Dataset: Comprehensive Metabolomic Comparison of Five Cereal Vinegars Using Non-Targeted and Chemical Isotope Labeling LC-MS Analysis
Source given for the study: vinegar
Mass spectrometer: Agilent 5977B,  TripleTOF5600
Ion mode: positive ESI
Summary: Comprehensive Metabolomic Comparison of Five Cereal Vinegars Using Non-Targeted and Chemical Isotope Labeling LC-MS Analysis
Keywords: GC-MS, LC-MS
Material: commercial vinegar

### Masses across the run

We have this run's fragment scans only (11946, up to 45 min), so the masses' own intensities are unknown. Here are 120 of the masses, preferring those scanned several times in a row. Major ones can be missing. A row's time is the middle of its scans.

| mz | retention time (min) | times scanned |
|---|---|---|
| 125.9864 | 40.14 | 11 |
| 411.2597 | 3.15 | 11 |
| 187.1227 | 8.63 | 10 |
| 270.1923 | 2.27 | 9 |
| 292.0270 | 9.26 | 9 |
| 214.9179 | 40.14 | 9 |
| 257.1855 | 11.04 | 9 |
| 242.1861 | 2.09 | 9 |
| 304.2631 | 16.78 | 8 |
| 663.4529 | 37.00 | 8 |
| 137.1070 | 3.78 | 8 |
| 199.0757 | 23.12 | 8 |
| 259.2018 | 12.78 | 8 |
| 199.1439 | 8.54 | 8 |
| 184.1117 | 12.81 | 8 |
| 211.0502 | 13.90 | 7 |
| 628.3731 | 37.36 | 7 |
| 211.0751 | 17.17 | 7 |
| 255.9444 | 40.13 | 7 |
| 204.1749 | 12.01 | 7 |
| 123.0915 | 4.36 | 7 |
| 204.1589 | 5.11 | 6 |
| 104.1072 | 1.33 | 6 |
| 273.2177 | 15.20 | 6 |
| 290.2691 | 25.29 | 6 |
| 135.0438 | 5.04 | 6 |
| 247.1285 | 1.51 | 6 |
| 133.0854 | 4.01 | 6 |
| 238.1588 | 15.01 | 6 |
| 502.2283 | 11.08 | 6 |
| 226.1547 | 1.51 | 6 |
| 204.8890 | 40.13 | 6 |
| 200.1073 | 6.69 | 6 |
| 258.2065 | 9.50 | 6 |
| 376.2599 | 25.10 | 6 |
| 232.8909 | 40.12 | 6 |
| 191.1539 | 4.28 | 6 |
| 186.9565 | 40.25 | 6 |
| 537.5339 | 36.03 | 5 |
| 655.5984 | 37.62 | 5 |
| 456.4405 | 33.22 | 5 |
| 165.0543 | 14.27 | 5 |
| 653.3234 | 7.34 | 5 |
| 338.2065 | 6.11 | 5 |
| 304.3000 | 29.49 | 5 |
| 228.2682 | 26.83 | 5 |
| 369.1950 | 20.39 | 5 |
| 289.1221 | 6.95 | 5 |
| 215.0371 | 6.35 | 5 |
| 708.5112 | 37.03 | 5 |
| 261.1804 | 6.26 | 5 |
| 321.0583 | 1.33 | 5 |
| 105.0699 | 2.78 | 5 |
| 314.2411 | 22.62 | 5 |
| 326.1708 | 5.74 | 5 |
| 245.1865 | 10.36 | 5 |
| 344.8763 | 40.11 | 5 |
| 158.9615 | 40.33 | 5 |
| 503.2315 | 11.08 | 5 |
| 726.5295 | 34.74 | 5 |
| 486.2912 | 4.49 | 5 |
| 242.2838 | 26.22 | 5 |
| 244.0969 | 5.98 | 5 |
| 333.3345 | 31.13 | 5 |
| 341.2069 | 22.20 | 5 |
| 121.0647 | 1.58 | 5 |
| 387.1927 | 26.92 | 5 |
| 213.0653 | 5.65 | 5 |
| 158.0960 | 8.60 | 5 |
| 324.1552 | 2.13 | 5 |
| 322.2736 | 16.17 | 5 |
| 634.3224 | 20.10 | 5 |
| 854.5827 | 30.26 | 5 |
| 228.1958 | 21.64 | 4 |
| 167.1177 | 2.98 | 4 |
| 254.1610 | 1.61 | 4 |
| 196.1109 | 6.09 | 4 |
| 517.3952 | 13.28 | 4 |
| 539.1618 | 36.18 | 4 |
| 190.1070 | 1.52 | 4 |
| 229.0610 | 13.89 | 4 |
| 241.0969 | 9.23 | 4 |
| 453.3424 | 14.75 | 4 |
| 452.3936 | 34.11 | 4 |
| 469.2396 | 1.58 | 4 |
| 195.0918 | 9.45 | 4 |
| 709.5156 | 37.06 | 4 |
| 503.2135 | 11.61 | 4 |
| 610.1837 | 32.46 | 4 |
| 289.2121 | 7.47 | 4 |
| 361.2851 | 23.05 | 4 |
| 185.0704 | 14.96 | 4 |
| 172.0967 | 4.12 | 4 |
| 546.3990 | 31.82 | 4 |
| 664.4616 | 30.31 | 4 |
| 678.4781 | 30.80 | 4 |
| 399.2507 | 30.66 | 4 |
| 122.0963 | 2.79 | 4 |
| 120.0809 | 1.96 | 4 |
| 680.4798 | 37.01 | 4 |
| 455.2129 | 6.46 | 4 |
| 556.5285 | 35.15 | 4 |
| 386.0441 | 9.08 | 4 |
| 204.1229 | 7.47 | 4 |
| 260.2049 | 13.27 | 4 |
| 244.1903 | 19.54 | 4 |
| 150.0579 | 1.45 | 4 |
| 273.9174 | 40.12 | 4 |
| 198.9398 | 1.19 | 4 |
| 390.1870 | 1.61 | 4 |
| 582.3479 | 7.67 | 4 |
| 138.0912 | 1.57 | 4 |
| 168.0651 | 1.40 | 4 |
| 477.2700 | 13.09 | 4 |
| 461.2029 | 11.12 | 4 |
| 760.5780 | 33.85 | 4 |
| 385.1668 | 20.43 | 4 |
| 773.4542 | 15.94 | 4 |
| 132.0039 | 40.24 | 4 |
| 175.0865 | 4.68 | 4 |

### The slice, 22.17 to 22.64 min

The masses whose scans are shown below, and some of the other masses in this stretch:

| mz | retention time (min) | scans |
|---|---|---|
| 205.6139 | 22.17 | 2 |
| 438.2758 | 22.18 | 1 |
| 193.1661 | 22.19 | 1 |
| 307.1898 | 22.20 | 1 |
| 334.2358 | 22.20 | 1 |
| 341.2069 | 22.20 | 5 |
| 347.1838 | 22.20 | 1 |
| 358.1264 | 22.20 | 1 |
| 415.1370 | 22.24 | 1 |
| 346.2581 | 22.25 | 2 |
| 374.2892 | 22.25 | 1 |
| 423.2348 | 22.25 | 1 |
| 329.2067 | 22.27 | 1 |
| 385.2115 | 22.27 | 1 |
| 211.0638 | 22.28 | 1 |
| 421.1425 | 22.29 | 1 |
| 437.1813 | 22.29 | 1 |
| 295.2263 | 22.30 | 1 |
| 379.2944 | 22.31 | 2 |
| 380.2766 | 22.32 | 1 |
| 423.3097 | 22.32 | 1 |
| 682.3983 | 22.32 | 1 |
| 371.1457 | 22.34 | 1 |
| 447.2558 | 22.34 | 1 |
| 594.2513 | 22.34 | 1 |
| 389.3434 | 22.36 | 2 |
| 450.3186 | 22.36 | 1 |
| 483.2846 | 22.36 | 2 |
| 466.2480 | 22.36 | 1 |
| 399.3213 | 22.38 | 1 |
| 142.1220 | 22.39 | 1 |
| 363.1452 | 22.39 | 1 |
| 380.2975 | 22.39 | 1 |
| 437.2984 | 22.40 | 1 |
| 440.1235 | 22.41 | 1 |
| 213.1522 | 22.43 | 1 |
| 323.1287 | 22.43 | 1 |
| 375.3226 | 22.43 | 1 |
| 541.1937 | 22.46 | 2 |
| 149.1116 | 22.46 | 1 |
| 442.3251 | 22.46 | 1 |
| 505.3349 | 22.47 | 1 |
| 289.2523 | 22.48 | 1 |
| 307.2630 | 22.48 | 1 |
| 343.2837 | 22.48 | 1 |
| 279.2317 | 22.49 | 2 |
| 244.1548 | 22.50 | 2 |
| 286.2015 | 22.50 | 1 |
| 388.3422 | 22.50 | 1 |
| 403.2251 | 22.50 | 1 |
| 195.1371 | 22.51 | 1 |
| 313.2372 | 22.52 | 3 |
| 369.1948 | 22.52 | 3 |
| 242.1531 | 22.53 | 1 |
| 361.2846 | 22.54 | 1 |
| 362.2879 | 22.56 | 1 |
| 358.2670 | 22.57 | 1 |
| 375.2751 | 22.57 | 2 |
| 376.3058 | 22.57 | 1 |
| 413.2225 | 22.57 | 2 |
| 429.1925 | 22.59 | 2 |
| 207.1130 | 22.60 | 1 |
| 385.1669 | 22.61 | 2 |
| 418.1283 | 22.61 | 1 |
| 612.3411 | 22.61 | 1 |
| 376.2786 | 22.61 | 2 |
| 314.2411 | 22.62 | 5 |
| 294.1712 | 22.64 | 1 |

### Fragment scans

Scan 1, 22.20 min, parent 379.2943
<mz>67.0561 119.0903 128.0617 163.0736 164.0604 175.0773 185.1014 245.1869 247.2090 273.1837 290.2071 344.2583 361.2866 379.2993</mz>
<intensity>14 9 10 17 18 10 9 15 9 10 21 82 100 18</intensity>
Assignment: Losses from the precursor: H2O to 361.2866, H2O + NH3 to 344.2583. Candidate ion formulas, none certain: C22H39N2O3+ 0.92. Top candidate: [M+H]+ of C22H38N2O3. If C22H39N2O3+: assigned product ions: 361.2866 C22H37N2O2+, 344.2583 C22H34NO2+, 245.1869 C12H25N2O3+.

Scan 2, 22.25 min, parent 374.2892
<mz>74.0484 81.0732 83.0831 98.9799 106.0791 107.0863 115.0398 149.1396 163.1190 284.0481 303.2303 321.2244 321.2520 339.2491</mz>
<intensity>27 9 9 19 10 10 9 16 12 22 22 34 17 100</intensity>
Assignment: Low-mass fragments fit 149.1396 C5H17N4O+, 115.0398 C5H7O3+, 107.0863 C8H11+.

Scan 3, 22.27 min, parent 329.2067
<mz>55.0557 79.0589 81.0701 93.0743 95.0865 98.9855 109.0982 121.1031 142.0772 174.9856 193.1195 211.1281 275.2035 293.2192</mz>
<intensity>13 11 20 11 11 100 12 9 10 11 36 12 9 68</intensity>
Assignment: Low-mass fragments fit 95.0865 C7H11+, 81.0701 C6H9+.

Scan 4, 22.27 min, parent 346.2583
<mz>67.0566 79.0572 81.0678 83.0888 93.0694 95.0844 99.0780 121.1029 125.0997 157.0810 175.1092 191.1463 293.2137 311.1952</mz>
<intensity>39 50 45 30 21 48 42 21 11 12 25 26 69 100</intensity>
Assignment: Ion formula probably C18H36NO5+. Some main peaks are unassigned, so the spectrum may be mixed.

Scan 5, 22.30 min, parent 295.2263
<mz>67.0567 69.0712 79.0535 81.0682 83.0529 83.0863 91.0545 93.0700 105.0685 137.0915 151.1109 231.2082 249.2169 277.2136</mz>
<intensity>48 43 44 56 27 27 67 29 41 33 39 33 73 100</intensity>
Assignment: Ion formula C18H31O3+; adduct and structure open.

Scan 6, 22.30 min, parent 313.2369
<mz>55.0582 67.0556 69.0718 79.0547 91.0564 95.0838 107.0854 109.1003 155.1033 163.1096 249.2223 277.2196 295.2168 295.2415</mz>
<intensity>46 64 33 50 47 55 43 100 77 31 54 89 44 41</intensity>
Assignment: Ion formula C18H33O4+; adduct and structure open. Some main peaks are unassigned, so the spectrum may be mixed.

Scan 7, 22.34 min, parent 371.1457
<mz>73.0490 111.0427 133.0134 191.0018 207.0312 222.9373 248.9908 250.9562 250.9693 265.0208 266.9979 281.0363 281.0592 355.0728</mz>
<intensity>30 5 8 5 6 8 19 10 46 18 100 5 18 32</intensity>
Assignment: Likely siloxane background ion.

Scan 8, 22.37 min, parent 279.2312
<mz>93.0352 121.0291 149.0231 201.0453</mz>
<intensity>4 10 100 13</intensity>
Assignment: Ion formula probably C18H31O2+. The call may need more than this one scan. Some main peaks are unassigned, so the spectrum may be mixed.

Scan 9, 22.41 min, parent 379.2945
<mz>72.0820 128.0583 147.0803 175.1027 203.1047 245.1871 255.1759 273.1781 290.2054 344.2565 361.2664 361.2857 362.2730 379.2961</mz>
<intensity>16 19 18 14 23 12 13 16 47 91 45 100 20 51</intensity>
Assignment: Ion formula probably C22H39N2O3+.

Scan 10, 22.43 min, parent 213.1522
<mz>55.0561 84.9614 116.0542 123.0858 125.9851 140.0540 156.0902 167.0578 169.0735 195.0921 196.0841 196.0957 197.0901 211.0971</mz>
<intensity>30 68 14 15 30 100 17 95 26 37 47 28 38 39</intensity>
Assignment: No confident match or formula.

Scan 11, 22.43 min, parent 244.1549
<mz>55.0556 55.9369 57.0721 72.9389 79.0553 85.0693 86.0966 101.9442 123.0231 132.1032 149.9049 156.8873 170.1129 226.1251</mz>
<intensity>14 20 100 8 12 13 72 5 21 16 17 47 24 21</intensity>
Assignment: Low-mass fragments fit 132.1032 C6H14NO2+, 86.0966 C5H12N+, 79.0553 C6H7+.

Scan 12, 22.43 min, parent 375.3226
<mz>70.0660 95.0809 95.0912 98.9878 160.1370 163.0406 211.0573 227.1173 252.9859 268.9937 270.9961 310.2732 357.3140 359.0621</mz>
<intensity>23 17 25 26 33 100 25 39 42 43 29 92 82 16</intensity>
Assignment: Losses from the precursor: H2O to 357.3140. Low-mass fragments fit 70.0660 C4H8N+.

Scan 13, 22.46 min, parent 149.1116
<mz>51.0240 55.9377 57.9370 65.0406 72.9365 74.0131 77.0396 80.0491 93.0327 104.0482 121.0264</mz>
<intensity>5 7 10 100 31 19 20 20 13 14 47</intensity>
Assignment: Unassigned.

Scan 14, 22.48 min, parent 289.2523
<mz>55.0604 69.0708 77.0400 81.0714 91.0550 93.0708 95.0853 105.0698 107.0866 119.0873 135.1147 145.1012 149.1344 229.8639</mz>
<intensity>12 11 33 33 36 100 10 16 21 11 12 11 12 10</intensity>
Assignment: Ion formula C20H33O+; adduct and structure open.
Peak formulas, by exact mass: 69.0708 C5H9+; 91.0550 C7H7+; 93.0708 C7H9+; 95.0853 C7H11+; 105.0698 C8H9+; 107.0866 C8H11+; 145.1012 C11H13+
Ranked candidates: Desoxymethyltestosterone, CC12CC=CCC1CCC1C2CCC2(C)C1CCC2(C)O as [M+H]+ (26%); (3beta,5beta,17alpha)-19-Norpregnane-3,17-diol, CCC1(O)CCC2C3CCC4CC(O)CCC4C3CCC21C as [M+H-H2O]+ (5%); something else (69%)

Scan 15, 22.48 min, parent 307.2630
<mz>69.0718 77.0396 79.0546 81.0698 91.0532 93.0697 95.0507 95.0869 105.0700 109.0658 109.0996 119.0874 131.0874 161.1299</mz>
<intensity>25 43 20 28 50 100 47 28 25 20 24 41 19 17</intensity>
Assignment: Ion formula C20H35O2+; adduct and structure open. This ion alone may not settle the call.
Peak formulas, by exact mass: 77.0396 C6H5+; 79.0546 C6H7+; 81.0698 C6H9+; 93.0697 C7H9+; 95.0869 C7H11+; 105.0700 C8H9+; 109.0658 C7H9O+

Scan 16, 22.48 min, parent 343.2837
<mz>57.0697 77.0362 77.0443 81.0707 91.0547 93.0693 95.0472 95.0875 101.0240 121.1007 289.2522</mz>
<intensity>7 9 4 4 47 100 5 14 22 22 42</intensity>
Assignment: Formula C20H38O4 ([M+H]+), rings plus double bonds: 2. No structure assigned.
Peak formulas, by exact mass: 57.0697 C4H9+; 81.0707 C6H9+; 91.0547 C7H7+; 93.0693 C7H9+; 101.0240 C4H5O3+; 121.1007 C9H13+; 289.2522 C20H33O+

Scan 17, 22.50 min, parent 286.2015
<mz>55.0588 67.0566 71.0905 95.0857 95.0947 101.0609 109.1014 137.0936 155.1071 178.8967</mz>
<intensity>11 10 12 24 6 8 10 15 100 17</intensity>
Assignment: Low-mass fragments fit 109.1014 C8H13+, 101.0609 C5H9O2+, 95.0857 C7H11+. Candidate ion formulas, none certain: C15H28NO4+ 0.34.

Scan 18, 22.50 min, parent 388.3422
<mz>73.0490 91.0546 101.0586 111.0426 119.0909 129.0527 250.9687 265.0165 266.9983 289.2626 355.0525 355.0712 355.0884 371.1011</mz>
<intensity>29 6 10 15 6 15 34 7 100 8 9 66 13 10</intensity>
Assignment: Likely siloxane background ion.

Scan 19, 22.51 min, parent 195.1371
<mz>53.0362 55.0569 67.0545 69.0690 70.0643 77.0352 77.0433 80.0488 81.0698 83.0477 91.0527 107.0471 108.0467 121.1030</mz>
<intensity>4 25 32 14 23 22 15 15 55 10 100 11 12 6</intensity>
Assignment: Low-mass fragments fit 81.0698 C6H9+, 69.0690 C5H9+, 67.0545 C5H7+.

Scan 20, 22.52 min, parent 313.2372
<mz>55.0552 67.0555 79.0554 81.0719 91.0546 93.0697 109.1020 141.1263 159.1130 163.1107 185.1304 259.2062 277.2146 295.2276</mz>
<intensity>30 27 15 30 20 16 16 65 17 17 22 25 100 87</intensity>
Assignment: Ion formula C18H33O4+; adduct and structure open.
Peak formulas, by exact mass: 55.0552 C4H7+; 67.0555 C5H7+; 79.0554 C6H7+; 91.0546 C7H7+; 93.0697 C7H9+; 109.1020 C8H13+; 259.2062 C18H27O+; 295.2276 C18H31O3+

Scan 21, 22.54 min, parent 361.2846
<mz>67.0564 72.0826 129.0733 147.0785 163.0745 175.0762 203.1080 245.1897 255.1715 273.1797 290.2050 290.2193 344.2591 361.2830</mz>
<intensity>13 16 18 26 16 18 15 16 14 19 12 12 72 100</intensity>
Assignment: Losses from the precursor: NH3 to 344.2591.

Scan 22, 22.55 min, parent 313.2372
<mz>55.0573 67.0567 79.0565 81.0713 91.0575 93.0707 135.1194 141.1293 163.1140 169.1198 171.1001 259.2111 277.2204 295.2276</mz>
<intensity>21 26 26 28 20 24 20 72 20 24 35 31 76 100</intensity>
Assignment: Ion formula probably C18H33O4+. This scan alone may not settle the call.

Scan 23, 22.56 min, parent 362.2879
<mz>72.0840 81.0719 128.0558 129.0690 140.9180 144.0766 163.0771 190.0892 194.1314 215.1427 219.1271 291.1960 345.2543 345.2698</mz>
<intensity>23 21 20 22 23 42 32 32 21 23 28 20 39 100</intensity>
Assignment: Low-mass fragments fit 144.0766 C5H10N3O2+.

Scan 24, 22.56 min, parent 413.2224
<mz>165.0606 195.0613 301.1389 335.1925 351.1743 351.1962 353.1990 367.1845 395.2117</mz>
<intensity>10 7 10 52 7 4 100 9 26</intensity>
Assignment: Losses from the precursor: H2O to 395.2117. Candidate ion formulas, none certain: C24H30FN2O3+ 0.14.

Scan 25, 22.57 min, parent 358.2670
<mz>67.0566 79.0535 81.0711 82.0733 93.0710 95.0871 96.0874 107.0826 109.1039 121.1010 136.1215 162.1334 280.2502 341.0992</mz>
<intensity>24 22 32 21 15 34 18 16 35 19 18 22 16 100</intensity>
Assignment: Ion formula probably C20H37O5+. What was isolated is the M+1 isotope of that ion.

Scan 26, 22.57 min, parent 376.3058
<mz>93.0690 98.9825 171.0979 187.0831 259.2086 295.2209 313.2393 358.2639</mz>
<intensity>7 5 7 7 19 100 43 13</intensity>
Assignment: Ion formula probably C20H42NO5+. The call may need more than this one scan. Some main peaks are unassigned, so the spectrum may be mixed.

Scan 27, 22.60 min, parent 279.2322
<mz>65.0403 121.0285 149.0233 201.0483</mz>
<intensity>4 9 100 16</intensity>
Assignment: Ion formula probably C18H31O2+. Possibly formed in the source. Some main peaks are unassigned, so the spectrum may be mixed.

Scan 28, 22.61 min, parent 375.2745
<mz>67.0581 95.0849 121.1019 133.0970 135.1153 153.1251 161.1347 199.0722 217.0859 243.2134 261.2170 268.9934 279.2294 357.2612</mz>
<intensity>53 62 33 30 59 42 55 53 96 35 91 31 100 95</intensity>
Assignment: Ion formula probably C20H39O6+. This ion alone may not settle the call. Some main peaks are unassigned, so the spectrum may be mixed.

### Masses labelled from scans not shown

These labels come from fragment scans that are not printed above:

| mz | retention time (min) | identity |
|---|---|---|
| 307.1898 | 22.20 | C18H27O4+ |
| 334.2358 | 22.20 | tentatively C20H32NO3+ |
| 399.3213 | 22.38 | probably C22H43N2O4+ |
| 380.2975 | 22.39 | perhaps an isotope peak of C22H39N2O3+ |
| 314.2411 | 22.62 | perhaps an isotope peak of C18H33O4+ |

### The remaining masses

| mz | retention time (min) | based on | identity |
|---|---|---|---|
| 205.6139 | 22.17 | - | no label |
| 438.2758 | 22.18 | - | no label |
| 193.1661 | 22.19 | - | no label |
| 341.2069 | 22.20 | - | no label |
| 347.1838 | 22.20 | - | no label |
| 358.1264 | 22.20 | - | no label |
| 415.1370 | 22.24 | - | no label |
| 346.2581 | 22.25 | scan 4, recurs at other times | tentatively C18H36NO5+ (the spectrum may be mixed) (perhaps background, or a peak's tail) |
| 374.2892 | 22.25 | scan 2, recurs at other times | no label (perhaps background, or a peak's tail) |
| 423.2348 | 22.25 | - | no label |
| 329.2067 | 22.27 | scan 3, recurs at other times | no label (perhaps background, or a peak's tail) |
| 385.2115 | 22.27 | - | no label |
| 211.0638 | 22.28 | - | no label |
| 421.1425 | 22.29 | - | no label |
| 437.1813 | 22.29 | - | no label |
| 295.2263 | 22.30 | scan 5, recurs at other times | probably C18H31O3+ (perhaps background, or a peak's tail) |
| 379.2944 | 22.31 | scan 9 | tentatively C22H39N2O3+ |
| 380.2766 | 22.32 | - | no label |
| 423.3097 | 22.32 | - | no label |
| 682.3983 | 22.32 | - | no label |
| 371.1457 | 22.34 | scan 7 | probably a siloxane background ion |
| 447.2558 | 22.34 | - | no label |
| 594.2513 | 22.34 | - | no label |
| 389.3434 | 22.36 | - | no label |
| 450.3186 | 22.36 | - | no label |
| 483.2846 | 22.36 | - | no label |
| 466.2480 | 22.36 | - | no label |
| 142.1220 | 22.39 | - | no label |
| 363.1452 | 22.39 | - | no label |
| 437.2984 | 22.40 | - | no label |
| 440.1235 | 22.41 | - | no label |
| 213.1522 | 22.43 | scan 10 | no label |
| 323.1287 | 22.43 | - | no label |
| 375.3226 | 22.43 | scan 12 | no label |
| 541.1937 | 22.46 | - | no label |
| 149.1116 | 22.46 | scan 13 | no label |
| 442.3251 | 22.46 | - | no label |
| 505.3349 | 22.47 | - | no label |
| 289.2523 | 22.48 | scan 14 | C20H33O+ |
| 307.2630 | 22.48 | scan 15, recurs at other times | probably C20H35O2+ (perhaps background, or a peak's tail) |
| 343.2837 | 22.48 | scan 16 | probably C20H38O4 [M+H]+ |
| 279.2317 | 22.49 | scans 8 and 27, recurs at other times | tentatively C18H31O2+ (the spectrum may be mixed) (perhaps background, or a peak's tail) |
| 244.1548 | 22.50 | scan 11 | no label |
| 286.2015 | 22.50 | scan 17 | no label |
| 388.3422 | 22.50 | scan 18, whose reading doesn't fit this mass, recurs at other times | no label (perhaps background, or a peak's tail) |
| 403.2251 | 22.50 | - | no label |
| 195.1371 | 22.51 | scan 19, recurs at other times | no label (perhaps background, or a peak's tail) |
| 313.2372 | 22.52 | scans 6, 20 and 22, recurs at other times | probably C18H33O4+ (the spectrum may be mixed) (perhaps background, or a peak's tail) |
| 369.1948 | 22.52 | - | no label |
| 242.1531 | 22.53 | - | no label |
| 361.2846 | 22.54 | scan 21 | no label |
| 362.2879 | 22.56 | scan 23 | no label |
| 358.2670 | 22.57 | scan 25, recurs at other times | perhaps an isotope peak of C20H37O5+ (perhaps background, or a peak's tail) |
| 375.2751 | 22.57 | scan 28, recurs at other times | tentatively C20H39O6+ (the spectrum may be mixed) (perhaps background, or a peak's tail) |
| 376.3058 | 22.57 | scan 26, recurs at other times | tentatively C20H42NO5+ (the spectrum may be mixed) (perhaps background, or a peak's tail) |
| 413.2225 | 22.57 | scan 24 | no label |
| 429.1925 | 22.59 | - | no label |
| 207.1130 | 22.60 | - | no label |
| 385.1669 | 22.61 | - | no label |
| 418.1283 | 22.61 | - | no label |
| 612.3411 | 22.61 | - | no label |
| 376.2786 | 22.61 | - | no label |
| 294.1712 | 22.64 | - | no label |